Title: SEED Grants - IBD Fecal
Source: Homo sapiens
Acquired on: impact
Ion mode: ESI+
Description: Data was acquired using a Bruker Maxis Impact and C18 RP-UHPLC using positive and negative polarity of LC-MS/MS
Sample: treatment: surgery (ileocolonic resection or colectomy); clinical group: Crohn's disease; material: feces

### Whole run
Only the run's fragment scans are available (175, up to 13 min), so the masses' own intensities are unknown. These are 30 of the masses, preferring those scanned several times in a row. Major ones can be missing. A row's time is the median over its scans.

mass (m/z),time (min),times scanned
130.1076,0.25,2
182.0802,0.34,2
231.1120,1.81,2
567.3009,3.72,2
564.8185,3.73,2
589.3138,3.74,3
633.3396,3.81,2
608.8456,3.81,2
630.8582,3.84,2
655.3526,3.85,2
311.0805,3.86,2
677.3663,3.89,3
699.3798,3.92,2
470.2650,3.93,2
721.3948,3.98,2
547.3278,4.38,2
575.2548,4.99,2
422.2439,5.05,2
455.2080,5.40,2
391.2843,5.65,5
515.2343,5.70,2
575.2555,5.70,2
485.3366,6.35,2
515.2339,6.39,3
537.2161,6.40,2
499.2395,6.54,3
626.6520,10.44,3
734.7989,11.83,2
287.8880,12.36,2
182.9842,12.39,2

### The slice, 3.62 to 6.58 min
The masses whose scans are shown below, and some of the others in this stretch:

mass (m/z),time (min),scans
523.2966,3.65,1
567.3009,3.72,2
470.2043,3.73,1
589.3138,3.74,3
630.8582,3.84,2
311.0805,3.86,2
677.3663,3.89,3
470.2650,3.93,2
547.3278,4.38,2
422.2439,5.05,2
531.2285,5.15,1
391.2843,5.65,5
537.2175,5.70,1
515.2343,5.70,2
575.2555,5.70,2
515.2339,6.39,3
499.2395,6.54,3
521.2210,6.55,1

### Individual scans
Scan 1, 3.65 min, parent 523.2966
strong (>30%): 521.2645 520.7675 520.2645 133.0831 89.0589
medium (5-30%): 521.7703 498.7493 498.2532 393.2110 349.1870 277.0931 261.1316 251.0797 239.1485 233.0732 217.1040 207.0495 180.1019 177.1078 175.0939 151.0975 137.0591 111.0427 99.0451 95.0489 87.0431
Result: Small ions: 95.0489 C6H7O+, 89.0589 C4H9O2+, 87.0431 C4H7O2+.

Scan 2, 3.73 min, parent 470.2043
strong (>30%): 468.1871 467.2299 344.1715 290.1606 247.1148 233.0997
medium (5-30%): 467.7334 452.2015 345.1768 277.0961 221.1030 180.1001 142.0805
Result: Best ion formula, uncertain: C26H29N3NaO4+. Another ion of the same compound would help confirm this. (p = 0.62).
Annotated peaks:
- 180.1001 C10H14NO2+
- 221.1030 C13H14N2Na+
- 233.0997 C11H16NNaO3+•
- 247.1148 C12H18NNaO3+•
- 290.1606 C17H21N3Na+

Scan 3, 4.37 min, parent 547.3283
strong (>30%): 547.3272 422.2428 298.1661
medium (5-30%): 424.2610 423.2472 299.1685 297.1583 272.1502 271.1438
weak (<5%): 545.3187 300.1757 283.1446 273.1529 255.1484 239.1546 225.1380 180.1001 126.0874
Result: Best ion formula, uncertain: C32H43N4O4+. A better scan would help confirm this. (p = 0.70).
Annotated peaks:
- 271.1438 C16H19N2O2+
- 272.1502 C16H20N2O2+•
- 297.1583 C18H21N2O2+
- 298.1661 C18H22N2O2+•
- 424.2610 C30H34NO+
- 547.3272 C32H43N4O4+ precursor

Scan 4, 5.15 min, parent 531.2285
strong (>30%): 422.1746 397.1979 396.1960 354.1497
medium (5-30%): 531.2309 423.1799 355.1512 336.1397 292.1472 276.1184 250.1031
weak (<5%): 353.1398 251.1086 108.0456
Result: Best ion formula, uncertain: C31H32FN2O5+. (p = 0.58).
Annotated peaks:
- 292.1472 C20H19FN+
- 531.2309 C31H32FN2O5+ precursor

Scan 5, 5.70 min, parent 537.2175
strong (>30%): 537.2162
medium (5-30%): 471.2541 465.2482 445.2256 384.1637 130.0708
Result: Best ion formula, uncertain: C31H31FN2NaO4+. Another ion of the same compound would help confirm this.

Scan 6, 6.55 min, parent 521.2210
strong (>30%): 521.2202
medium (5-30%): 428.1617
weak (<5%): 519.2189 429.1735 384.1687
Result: [M+Na]+ of C31H31FN2O3; best candidate, uncertain: CC(C)c1c(C(=O)Nc2ccccc2)c(-c2ccccc2)c(-c2ccc(F)cc2)n1CCCCC(=O)O. (p = 0.69) Class: Pyrroles. Another ion of the same compound would help confirm this.

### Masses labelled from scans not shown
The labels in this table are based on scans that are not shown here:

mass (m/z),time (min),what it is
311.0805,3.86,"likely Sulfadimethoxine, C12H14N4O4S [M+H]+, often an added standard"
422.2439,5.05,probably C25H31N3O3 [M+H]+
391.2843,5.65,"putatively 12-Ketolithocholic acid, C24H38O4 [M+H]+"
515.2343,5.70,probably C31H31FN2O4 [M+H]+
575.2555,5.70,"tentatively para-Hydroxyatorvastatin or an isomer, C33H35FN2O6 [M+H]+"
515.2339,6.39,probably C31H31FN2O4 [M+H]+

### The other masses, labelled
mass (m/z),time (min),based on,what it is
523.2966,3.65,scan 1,unknown
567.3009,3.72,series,"probably a PEG-type polymer or detergent, one of a series 44.026 Da apart in neutral mass"
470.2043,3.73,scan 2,tentatively C26H29N3NaO4+
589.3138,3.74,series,"probably a PEG-type polymer or detergent, one of a series 44.026 Da apart in neutral mass"
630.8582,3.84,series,"probably a PEG-type polymer or detergent, one of a series 44.026 Da apart in neutral mass"
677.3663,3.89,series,"probably a PEG-type polymer or detergent, one of a series 44.026 Da apart in neutral mass"
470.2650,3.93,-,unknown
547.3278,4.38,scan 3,tentatively C32H43N4O4+
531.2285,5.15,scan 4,tentatively C31H32FN2O5+
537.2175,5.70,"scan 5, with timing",probably [M+Na]+ of the molecule that gives 515.2343 (C31H31FN2O4)
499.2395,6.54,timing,probably [M+H]+ of the molecule that gives 521.2210 (C31H31FN2O3)
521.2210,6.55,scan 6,"tentatively CC(C)c1c(C(=O)Nc2ccccc2)c(-c2ccccc2)c(-c2ccc(F)cc2)n1CCCCC(=O)O, C31H31FN2O3 [M+Na]+"

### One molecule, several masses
- At 5.70 min, 2 masses probably come from one molecule, C31H31FN2O4: 515.2343 [M+H]+ and 537.2175 [M+Na]+.
- At 6.55 min, 2 masses probably come from one molecule, tentatively CC(C)c1c(C(=O)Nc2ccccc2)c(-c2ccccc2)c(-c2ccc(F)cc2)n1CCCCC(=O)O (C31H31FN2O3): 521.2210 [M+Na]+ and 499.2395 [M+H]+.